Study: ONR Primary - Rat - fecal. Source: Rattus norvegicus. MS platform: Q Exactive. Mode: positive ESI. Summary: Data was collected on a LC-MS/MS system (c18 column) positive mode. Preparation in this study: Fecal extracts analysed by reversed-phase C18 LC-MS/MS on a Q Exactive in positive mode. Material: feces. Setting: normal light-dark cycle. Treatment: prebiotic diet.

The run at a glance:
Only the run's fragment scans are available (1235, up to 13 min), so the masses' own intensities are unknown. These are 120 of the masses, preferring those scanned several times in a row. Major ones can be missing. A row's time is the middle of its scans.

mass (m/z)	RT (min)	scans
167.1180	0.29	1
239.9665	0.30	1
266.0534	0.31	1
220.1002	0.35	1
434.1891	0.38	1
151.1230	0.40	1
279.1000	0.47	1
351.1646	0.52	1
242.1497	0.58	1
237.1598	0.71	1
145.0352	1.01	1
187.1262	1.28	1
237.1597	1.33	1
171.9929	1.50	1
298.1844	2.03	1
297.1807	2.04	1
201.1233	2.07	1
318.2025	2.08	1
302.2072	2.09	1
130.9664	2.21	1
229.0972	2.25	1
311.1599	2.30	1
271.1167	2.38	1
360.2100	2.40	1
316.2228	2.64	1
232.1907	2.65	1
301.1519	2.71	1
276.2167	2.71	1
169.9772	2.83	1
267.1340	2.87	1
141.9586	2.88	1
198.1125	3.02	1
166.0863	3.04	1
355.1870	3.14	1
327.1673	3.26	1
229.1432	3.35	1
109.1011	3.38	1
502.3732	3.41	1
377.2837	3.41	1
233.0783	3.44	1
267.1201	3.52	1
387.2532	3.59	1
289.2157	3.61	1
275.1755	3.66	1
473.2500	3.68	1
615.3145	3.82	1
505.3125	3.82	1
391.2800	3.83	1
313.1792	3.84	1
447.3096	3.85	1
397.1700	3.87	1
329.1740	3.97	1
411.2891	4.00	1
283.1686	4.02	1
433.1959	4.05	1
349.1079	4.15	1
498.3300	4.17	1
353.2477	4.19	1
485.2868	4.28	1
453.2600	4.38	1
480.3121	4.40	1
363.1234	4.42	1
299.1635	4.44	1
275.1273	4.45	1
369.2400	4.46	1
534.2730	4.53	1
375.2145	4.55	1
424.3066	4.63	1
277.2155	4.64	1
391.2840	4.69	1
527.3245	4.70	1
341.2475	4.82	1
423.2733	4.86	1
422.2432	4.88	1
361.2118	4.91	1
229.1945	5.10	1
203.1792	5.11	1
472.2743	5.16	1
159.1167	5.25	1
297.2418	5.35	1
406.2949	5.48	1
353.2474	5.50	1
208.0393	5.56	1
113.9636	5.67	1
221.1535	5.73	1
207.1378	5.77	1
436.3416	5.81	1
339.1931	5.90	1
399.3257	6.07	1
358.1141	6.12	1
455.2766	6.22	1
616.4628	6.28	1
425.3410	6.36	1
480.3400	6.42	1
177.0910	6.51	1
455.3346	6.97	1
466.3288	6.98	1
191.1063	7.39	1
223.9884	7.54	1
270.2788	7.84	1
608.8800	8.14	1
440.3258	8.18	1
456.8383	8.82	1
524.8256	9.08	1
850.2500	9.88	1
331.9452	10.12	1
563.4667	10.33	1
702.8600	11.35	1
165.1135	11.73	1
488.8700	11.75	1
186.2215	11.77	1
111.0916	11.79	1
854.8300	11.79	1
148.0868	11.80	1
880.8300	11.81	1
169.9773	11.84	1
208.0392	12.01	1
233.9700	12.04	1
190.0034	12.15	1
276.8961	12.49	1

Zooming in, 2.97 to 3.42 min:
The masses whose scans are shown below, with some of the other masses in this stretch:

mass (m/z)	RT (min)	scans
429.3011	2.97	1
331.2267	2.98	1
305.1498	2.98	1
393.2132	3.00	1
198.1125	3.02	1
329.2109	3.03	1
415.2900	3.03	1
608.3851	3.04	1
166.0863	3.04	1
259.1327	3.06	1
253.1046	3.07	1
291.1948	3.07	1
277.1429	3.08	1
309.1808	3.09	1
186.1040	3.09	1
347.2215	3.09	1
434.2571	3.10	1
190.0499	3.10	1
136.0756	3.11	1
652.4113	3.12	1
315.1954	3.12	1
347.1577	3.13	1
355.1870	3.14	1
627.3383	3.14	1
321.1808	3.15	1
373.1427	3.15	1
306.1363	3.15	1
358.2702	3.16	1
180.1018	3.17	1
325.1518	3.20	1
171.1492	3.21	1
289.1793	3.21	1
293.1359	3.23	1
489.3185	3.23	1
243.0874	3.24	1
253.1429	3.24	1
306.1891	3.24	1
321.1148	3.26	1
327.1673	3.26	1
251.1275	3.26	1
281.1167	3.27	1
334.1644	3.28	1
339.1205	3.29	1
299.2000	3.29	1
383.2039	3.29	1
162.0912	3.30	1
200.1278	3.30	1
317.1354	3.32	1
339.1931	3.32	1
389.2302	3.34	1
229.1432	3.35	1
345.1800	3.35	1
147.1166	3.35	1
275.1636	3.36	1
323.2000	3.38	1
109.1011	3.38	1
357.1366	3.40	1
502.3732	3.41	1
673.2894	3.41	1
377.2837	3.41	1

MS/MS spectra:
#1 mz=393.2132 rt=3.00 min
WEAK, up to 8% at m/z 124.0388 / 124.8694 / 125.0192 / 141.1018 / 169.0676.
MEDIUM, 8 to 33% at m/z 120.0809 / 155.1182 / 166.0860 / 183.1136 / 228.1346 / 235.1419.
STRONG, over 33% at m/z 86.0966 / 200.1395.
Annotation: Tentatively Asn-Ile-Phe, CCC(C)C(NC(=O)C(N)CC(N)=O)C(=O)NC(Cc1ccccc1)C(=O)O or a related isomer (C19H28N4O5, [M+H]+). Confidence 0.52.
Candidates for C19H28N4O5 [M+H]+, with the chance of each: Asn-Ile-Phe, CCC(C)C(NC(=O)C(N)CC(N)=O)C(=O)NC(Cc1ccccc1)C(=O)O (0.09) | Asn-Leu-Phe, CC(C)CC(NC(=O)C(N)CC(N)=O)C(=O)NC(Cc1ccccc1)C(=O)O (0.08) | other (0.83)
Peaks: 86.0966 C5H12N+ | 120.0809 C8H10N+ | 124.0388 C6H6NO2+ | 141.1018 C7H13N2O+ | 155.1182 C8H15N2O+ | 166.0860 C9H12NO2+ | 183.1136 C9H15N2O2+ | 200.1395 C9H18N3O2+ | 228.1346 C10H18N3O3+

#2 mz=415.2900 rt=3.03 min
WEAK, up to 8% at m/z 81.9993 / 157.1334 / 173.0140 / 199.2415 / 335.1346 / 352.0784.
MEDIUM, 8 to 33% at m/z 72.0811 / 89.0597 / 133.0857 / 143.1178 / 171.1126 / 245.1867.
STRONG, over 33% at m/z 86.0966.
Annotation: Tentatively CC(C)CC(NC(=O)C(CC(C)C)NC(=O)C(NC(=O)C(C)N)C(C)C)C(=O)O or a related isomer (C20H38N4O5, [M+H]+). Confidence 0.51.
Peaks: 72.0811 C4H10N+ | 86.0966 C5H12N+ | 143.1178 C7H15N2O+ | 157.1334 C8H17N2O+ | 171.1126 C8H15N2O2+ | 199.2415 C14H31+ | 245.1867 C12H25N2O3+

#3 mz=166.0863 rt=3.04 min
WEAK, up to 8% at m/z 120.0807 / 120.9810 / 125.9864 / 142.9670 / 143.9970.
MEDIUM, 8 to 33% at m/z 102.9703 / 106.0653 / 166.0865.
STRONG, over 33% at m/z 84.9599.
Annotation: Composition C9H12NO2+; not identified further. Some main peaks are unassigned, so the spectrum may be mixed.

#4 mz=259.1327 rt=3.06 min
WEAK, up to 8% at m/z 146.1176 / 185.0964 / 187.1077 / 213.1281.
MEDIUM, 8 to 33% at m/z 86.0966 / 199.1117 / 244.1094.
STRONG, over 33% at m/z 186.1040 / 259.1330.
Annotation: Precursor ion composition C16H19O3+; no structure assigned.
Peaks: 186.1040 C13H14O+• | 199.1117 C14H15O+ (loss of C2H4O2) | 244.1094 C15H16O3+• | 259.1330 C16H19O3+ precursor

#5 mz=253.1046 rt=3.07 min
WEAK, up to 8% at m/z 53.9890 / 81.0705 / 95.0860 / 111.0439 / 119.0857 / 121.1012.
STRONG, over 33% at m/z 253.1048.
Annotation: Composition C11H18NaO5+; not identified further. Another ion of the same compound would help confirm this. Confidence 0.94.
Peaks: 81.0705 C6H9+ | 95.0860 C7H11+ | 111.0439 C6H7O2+ | 119.0857 C9H11+ | 121.1012 C9H13+ | 253.1048 C11H18NaO5+ precursor

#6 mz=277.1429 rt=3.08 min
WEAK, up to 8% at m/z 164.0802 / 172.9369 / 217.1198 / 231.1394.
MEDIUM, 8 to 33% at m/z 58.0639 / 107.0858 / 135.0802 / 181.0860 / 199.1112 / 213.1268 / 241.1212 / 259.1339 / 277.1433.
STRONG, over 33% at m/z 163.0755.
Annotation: Composition C16H21O4+; not identified further. Confidence 1.00.
Candidates for C16H20O4 [M+H]+, with the chance of each: CC1=C(C)C(=O)C(CCC2(C)CCC(=O)O2)=C(C)C1=O (0.15) | CC(=CCC1=C(C)C(=O)C(C)=C(C)C1=O)CCC(=O)O (0.09) | other (0.76)
Peaks: 107.0858 C8H11+ | 135.0802 C9H11O+ | 163.0755 C10H11O2+ | 181.0860 C10H13O3+ (loss of C6H8O) | 199.1112 C14H15O+ (loss of C2H6O3) | 213.1268 C15H17O+ (loss of CH2O2 + H2O) | 259.1339 C16H19O3+ (loss of H2O) | 277.1433 C16H21O4+ precursor

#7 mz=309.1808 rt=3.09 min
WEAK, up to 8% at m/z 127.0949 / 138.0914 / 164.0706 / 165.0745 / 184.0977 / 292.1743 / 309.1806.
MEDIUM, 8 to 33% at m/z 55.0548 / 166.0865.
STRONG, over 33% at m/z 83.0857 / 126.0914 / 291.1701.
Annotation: Formula C16H24N2O4 ([M+H]+), rings plus double bonds: 6. No structure assigned.
Peaks: 55.0548 C4H7+ | 83.0857 C6H11+ | 126.0914 C7H12NO+ | 138.0914 C8H12NO+ | 166.0865 C9H12NO2+ | 291.1701 C16H23N2O3+ (loss of H2O) | 309.1806 C16H25N2O4+ precursor

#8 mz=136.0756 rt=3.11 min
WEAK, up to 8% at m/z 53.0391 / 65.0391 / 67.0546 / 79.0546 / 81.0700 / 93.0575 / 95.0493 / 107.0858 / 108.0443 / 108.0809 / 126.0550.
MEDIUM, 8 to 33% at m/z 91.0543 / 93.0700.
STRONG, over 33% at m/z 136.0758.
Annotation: Composition C8H10NO+; not identified further. Confidence 1.00.
Peaks: 53.0391 C4H5+ (loss of C4H5NO) | 65.0391 C5H5+ (loss of C3H5NO) | 67.0546 C5H7+ (loss of C3H3NO) | 79.0546 C6H7+ (loss of C2H3NO) | 81.0700 C6H9+ (loss of C2HNO) | 91.0543 C7H7+ (loss of CH3NO) | 93.0700 C7H9+ (loss of HNCO) | 95.0493 C6H7O+ (loss of C2H3N) | 108.0443 C6H6NO+ (loss of C2H4) | 108.0809 C7H10N+ (loss of CO) | 136.0758 C8H10NO+ precursor

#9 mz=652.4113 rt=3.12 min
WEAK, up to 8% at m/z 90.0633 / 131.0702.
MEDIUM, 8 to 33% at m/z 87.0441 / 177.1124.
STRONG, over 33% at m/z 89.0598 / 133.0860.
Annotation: Formula C28H58O15, ion [M+NH4]+. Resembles HO-PEG14-OH (OCCOCCOCCOCCOCCOCCOCCOCCOCCOCCOCCOCCOCCOCCO) but not peak for peak; possibly an isomer.
Peaks: 87.0441 C4H7O2+ | 89.0598 C4H9O2+ | 131.0702 C6H11O3+ | 133.0860 C6H13O3+ | 177.1124 C8H17O4+

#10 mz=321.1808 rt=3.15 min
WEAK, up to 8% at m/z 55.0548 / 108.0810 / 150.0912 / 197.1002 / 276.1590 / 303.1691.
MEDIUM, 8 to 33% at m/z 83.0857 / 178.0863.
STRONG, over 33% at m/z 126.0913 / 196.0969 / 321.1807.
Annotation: Best ion formula, uncertain: C17H25N2O4+. Confidence 0.81.
Peaks: 55.0548 C4H7+ | 83.0857 C6H11+ | 126.0913 C7H12NO+ | 178.0863 C10H12NO2+ | 196.0969 C10H14NO3+ | 321.1807 C17H25N2O4+ precursor

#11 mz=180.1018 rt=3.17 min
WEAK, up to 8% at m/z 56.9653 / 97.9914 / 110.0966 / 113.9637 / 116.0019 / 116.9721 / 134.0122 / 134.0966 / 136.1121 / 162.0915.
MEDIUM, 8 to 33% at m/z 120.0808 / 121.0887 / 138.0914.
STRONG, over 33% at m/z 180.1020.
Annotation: Composition C10H14NO2+; not identified further. Confidence 0.99.
Peaks: 110.0966 C7H12N+ (loss of C3H2O2) | 120.0808 C8H10N+ (loss of C2H4O2) | 121.0887 C8H11N+• | 134.0966 C9H12N+ (loss of CH2O2) | 136.1121 C9H14N+ (loss of CO2) | 138.0914 C8H12NO+ (loss of C2H2O) | 162.0915 C10H12NO+ (loss of H2O) | 180.1020 C10H14NO2+ precursor

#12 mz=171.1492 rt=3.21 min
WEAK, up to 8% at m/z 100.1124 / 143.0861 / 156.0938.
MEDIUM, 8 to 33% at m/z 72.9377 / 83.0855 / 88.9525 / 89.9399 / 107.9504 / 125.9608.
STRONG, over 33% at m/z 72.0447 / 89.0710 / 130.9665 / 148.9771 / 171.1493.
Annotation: Best ion formula, uncertain: C9H19N2O+.

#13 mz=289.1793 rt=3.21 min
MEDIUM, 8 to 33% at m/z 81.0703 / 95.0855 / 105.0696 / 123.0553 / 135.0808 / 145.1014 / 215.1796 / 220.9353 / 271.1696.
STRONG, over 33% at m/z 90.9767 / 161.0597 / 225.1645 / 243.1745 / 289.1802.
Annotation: Composition C18H25O3+; not identified further. Confidence 1.00.
Peaks: 81.0703 C6H9+ | 95.0855 C7H11+ | 105.0696 C8H9+ | 135.0808 C9H11O+ | 145.1014 C11H13+ | 161.0597 C10H9O2+ | 215.1796 C16H23+ (loss of C2H2O3) | 225.1645 C17H21+ (loss of CH2O2 + H2O) | 243.1745 C17H23O+ (loss of CH2O2) | 271.1696 C18H23O2+ (loss of H2O) | 289.1802 C18H25O3+ precursor

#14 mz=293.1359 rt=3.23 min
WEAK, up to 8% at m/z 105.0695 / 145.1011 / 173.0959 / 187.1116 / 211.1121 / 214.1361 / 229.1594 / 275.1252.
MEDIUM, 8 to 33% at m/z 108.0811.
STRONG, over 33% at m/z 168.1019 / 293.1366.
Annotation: Losses from the precursor: H2O to 275.1252. Low-mass fragments fit 108.0811 C7H10N+, 105.0695 C8H9+. No formula scored well. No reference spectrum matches.

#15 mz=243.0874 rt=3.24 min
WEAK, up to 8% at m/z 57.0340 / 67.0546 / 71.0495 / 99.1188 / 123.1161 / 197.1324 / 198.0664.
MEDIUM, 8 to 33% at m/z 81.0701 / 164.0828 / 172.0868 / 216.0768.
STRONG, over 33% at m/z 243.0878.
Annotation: Composition C12H11N4O2+; not identified further. Confidence 1.00. Likely class: Pteridines and derivatives.
Peaks: 57.0340 C3H5O+ | 67.0546 C5H7+ | 71.0495 C4H7O+ | 172.0868 C10H10N3+ (loss of C2HNO2) | 198.0664 C11H8N3O+ (loss of CH3NO) | 216.0768 C11H10N3O2+ (loss of HCN) | 243.0878 C12H11N4O2+ precursor

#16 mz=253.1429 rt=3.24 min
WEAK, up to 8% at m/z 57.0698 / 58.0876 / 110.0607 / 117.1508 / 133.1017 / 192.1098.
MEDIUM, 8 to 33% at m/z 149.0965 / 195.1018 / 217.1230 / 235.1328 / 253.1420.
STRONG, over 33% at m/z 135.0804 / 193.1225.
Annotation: C14H21O4+; most likely C14H20O4 as [M+H]+. No structure assigned. Confidence 0.93.
Peaks: 133.1017 C10H13+ | 135.0804 C9H11O+ | 149.0965 C10H13O+ | 193.1225 C12H17O2+ (loss of C2H4O2) | 195.1018 C11H15O3+ (loss of C3H6O) | 217.1230 C14H17O2+ (loss of 2 H2O) | 235.1328 C14H19O3+ (loss of H2O) | 253.1420 C14H21O4+ precursor

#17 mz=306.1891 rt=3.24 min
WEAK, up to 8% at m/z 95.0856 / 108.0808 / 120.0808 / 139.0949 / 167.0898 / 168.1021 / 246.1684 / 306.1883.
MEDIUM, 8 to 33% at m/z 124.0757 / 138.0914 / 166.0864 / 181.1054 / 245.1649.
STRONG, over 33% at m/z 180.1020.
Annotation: Best ion formula, uncertain: C17H25N2O3+. The selected precursor is its M+1 isotope peak. Confidence 0.87.

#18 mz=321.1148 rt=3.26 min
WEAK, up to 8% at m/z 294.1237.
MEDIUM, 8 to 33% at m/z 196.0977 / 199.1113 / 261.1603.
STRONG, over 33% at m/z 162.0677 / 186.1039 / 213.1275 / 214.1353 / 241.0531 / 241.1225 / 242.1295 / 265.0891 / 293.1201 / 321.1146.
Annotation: Losses from the precursor: CO to 293.1201. Candidate ion formulas, none certain: C17H21O4S+ 0.33. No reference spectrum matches.

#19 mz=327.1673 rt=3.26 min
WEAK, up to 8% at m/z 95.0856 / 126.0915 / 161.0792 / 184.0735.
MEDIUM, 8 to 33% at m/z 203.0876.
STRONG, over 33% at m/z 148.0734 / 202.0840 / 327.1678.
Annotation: Best ion formula, uncertain: C17H24N2NaO3+. Confidence 0.69.
Peaks: 148.0734 C7H11NNaO+ | 202.0840 C10H13NNaO2+ | 327.1678 C17H24N2NaO3+ precursor

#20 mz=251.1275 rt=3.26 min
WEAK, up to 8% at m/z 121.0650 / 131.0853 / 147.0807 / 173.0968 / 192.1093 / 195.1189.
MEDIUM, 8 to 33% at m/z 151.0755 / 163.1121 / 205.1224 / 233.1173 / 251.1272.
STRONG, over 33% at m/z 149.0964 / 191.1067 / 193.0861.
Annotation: C14H19O4+; most likely C14H18O4 as [M+H]+. No structure assigned. Confidence 0.95.
Peaks: 131.0853 C10H11+ | 147.0807 C10H11O+ | 149.0964 C10H13O+ | 151.0755 C9H11O2+ | 163.1121 C11H15O+ (loss of C3H4O3) | 191.1067 C12H15O2+ (loss of C2H4O2) | 193.0861 C11H13O3+ (loss of C3H6O) | 205.1224 C13H17O2+ (loss of CH2O2) | 233.1173 C14H17O3+ (loss of H2O) | 251.1272 C14H19O4+ precursor

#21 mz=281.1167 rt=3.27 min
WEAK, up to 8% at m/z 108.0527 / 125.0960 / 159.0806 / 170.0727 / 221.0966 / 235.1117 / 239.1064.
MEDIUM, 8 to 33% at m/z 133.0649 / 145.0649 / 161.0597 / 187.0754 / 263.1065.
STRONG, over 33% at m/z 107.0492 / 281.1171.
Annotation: Composition C18H17O3+; not identified further. Confidence 1.00.
Peaks: 107.0492 C7H7O+ | 133.0649 C9H9O+ | 145.0649 C10H9O+ | 159.0806 C11H11O+ | 161.0597 C10H9O2+ | 187.0754 C12H11O2+ (loss of C6H6O) | 239.1064 C16H15O2+ (loss of C2H2O) | 263.1065 C18H15O2+ (loss of H2O) | 281.1171 C18H17O3+ precursor

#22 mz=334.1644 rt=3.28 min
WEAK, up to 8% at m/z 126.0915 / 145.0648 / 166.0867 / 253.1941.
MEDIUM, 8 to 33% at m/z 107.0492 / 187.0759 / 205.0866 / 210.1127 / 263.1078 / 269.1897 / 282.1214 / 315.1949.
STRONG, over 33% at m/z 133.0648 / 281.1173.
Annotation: C18H24NO5+; most likely C18H20O5 as [M+NH4]+. No structure assigned. Confidence 0.96.
Peaks: 107.0492 C7H7O+ | 133.0648 C9H9O+ | 145.0648 C10H9O+ | 166.0867 C9H12NO2+ | 187.0759 C12H11O2+ | 205.0866 C12H13O3+ | 210.1127 C11H16NO3+ | 263.1078 C18H15O2+ | 281.1173 C18H17O3+ (loss of 2 H2O + NH3)

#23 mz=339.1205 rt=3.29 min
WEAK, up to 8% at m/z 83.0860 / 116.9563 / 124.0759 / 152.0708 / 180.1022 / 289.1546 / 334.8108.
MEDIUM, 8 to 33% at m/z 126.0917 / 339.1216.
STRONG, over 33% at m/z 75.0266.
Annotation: Elutes with scan 22, and the two masses fit one molecule, C18H20O5, as [M+NH4]+ there and [M+Na]+ here. The ion is then C18H20NaO5+.

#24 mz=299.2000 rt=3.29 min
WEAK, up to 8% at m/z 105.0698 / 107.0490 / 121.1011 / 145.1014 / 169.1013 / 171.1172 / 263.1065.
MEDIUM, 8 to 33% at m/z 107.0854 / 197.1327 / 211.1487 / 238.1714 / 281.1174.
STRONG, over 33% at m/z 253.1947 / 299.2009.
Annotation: Best ion formula, uncertain: C20H27O2+. Confidence 0.50.
Peaks: 105.0698 C8H9+ | 107.0490 C7H7O+ | 107.0854 C8H11+ | 121.1011 C9H13+ | 145.1014 C11H13+ | 169.1013 C13H13+ | 171.1172 C13H15+ | 197.1327 C15H17+ | 211.1487 C16H19+ (loss of C4H8O2) | 238.1714 C18H22+• | 253.1947 C19H25+ (loss of CH2O2) | 299.2009 C20H27O2+ precursor

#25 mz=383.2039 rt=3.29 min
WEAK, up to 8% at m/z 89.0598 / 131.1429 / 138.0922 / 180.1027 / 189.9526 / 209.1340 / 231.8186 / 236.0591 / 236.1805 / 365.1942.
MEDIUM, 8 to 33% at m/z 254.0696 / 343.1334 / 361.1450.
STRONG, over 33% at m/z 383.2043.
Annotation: Best ion formula, uncertain: C18H32NaO7+. This scan alone may not settle the call.

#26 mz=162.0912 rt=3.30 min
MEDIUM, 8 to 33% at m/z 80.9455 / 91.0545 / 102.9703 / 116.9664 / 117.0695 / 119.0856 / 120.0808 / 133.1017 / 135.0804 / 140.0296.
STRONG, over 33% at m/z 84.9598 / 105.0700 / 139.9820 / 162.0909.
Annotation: Composition C10H12NO+; not identified further.

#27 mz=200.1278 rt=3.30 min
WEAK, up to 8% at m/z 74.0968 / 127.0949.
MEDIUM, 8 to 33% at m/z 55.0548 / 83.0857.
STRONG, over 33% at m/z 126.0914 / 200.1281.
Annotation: Composition C10H18NO3+; not identified further. Confidence 1.00.
Peaks: 55.0548 C4H7+ | 83.0857 C6H11+ | 126.0914 C7H12NO+ (loss of C3H6O2) | 200.1281 C10H18NO3+ precursor

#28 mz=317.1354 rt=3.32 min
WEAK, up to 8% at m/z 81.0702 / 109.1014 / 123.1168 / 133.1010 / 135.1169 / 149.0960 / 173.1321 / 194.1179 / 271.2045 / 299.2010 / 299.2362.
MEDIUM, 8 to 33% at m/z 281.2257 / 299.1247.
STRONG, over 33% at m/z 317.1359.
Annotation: Losses from the precursor: H2O to 299.1247. Low-mass fragments fit 173.1321 C13H17+, 149.0960 C10H13O+, 135.1169 C10H15+, 133.1010 C10H13+, 123.1168 C9H15+, 109.1014 C8H13+, 81.0702 C6H9+. No formula scored well. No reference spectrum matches.

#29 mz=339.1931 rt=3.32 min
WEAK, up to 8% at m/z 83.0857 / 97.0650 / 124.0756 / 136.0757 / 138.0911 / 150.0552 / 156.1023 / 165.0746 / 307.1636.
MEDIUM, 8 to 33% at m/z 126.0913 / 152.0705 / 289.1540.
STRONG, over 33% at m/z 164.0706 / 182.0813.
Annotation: Composition C20H28NaO3+; not identified further. Another ion of the same compound would help confirm this. Some main peaks are unassigned, so the spectrum may be mixed.

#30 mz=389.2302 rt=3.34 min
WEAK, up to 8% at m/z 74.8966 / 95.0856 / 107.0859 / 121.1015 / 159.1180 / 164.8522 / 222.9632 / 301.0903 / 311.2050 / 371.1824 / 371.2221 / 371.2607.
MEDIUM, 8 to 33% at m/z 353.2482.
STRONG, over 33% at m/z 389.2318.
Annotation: Composition C21H34NaO5+; not identified further. This scan alone may not settle the call.

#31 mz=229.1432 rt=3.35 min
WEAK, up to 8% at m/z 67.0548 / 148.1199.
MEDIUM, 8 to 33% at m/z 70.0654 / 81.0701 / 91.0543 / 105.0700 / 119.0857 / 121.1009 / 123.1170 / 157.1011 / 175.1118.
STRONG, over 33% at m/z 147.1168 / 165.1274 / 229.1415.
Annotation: Losses from the precursor: 3 H2O to 175.1118, CH2O2 + H2O to 165.1274. Low-mass fragments fit 165.1274 C11H17O+, 123.1170 C9H15+, 121.1009 C9H13+, 81.0701 C6H9+, 70.0654 C4H8N+, 67.0548 C5H7+. No formula scored well. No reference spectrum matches.

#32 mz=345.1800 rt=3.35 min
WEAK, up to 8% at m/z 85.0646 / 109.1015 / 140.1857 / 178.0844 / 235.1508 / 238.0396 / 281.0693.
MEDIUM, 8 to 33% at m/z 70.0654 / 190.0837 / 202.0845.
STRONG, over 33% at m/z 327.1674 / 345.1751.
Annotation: Low-mass fragments fit 109.1015 C8H13+, 85.0646 C5H9O+, 70.0654 C4H8N+. No formula scored well. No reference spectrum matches.

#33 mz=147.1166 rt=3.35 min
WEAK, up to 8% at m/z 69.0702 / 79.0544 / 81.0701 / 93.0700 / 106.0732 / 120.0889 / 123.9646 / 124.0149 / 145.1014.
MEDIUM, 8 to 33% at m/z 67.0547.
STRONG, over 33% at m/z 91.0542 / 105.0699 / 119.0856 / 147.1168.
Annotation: Composition C11H15+; not identified further. Possibly formed in the source. Confidence 1.00.
Peaks: 67.0547 C5H7+ (loss of C6H8) | 69.0702 C5H9+ (loss of C6H6) | 79.0544 C6H7+ (loss of C5H8) | 81.0701 C6H9+ (loss of C5H6) | 91.0542 C7H7+ (loss of C4H8) | 93.0700 C7H9+ (loss of C4H6) | 105.0699 C8H9+ (loss of C3H6) | 119.0856 C9H11+ (loss of C2H4) | 147.1168 C11H15+ precursor

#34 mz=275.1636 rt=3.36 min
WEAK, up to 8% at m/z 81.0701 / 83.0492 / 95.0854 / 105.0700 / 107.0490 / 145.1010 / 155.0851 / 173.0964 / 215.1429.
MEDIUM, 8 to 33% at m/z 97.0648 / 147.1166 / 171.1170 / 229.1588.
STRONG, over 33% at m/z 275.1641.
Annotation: Tentatively CC12CCCC3(OC1=O)C2CC=C1CC(=O)CCC13C or a related isomer (C17H22O3, [M+H]+). Confidence 0.50.
Candidates for C17H22O3 [M+H]+, with the chance of each: CC12CCCC3(OC1=O)C2CC=C1CC(=O)CCC13C (0.15) | CC1(C(=O)O)CCCC2(C)C3=CC(=O)CCC3=CCC12 (0.07) | CC12CCC(=O)C=C1CCC1C2=CCCC1(C)C(=O)O (0.06) | CC1C(=O)CCC2(C)C1=CCC1(C(=O)O)CCCC=C21 (0.05) | other (0.67)
Peaks: 81.0701 C6H9+ | 83.0492 C5H7O+ | 95.0854 C7H11+ | 97.0648 C6H9O+ | 105.0700 C8H9+ | 107.0490 C7H7O+ | 145.1010 C11H13+ | 147.1166 C11H15+ | 155.0851 C12H11+ | 171.1170 C13H15+ | 173.0964 C12H13O+ | 215.1429 C15H19O+ (loss of C2H4O2) | 229.1588 C16H21O+ (loss of CH2O2) | 275.1641 C17H23O3+ precursor

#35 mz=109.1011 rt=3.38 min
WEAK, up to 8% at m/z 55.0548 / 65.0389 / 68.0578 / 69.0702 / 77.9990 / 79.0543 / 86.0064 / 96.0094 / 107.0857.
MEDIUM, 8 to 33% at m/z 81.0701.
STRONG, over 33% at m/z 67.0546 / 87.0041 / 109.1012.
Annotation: Composition C8H13+; not identified further. Confidence 1.00.
Peaks: 55.0548 C4H7+ (loss of C4H6) | 67.0546 C5H7+ (loss of C3H6) | 79.0543 C6H7+ (loss of C2H6) | 81.0701 C6H9+ (loss of C2H4) | 109.1012 C8H13+ precursor

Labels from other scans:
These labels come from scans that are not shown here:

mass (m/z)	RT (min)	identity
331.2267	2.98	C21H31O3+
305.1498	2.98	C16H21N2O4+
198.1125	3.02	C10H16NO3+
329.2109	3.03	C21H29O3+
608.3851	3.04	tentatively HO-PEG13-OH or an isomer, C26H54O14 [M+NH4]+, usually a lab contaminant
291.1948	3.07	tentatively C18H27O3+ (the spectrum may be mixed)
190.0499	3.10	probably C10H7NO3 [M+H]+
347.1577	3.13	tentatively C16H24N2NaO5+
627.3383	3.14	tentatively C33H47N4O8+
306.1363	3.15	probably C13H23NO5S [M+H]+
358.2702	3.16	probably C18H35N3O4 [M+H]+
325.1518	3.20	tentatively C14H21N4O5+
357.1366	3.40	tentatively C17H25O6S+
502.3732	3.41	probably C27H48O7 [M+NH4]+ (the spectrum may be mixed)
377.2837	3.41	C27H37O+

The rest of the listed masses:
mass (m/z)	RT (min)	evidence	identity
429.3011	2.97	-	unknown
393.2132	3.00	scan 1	tentatively Asn-Ile-Phe or an isomer, C19H28N4O5 [M+H]+
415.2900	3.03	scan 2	tentatively CC(C)CC(NC(=O)C(CC(C)C)NC(=O)C(NC(=O)C(C)N)C(C)C)C(=O)O or an isomer, C20H38N4O5 [M+H]+
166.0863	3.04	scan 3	probably C9H12NO2+ (the spectrum may be mixed)
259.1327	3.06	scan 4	C16H19O3+
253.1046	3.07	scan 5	probably C11H18NaO5+
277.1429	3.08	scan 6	C16H21O4+
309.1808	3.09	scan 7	probably C16H24N2O4 [M+H]+
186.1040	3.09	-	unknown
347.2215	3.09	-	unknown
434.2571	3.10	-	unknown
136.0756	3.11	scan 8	C8H10NO+
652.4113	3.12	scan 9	tentatively HO-PEG14-OH or an isomer, C28H58O15 [M+NH4]+, usually a lab contaminant
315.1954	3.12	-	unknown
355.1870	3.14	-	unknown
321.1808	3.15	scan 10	tentatively C17H25N2O4+
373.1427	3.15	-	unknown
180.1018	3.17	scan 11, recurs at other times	C10H14NO2+ (perhaps background, or a peak's tail)
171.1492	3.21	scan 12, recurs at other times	tentatively C9H19N2O+ (perhaps background, or a peak's tail)
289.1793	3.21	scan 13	C18H25O3+
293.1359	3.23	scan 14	unknown
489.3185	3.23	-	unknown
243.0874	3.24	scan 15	C12H11N4O2+
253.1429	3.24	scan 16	probably C14H20O4 [M+H]+
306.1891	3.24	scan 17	perhaps an isotope peak of C17H25N2O3+
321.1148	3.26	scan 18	unknown
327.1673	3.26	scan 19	tentatively C17H24N2NaO3+
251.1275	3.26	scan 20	probably C14H18O4 [M+H]+
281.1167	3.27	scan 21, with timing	probably [M+H-2H2O]+ of the molecule that gives 334.1644 (C18H20O5)
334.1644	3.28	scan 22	probably C18H20O5 [M+NH4]+
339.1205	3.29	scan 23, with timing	probably [M+Na]+ of the molecule that gives 334.1644 (C18H20O5)
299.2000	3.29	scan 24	tentatively C20H27O2+
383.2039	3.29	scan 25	tentatively C18H32NaO7+
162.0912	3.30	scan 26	probably C10H12NO+
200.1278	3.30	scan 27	C10H18NO3+
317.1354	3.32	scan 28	unknown
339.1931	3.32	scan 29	probably C20H28NaO3+ (the spectrum may be mixed)
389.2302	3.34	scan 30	probably C21H34NaO5+
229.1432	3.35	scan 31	unknown
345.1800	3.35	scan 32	unknown
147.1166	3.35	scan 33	C11H15+
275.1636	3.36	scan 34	tentatively CC12CCCC3(OC1=O)C2CC=C1CC(=O)CCC13C or an isomer, C17H22O3 [M+H]+
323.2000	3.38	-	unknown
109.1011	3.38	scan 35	C8H13+
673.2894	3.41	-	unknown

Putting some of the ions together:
- At 3.28 min, 3 masses probably come from one molecule, C18H20O5: 334.1644 [M+NH4]+, 339.1205 [M+Na]+ and 281.1167 [M+H-2H2O]+.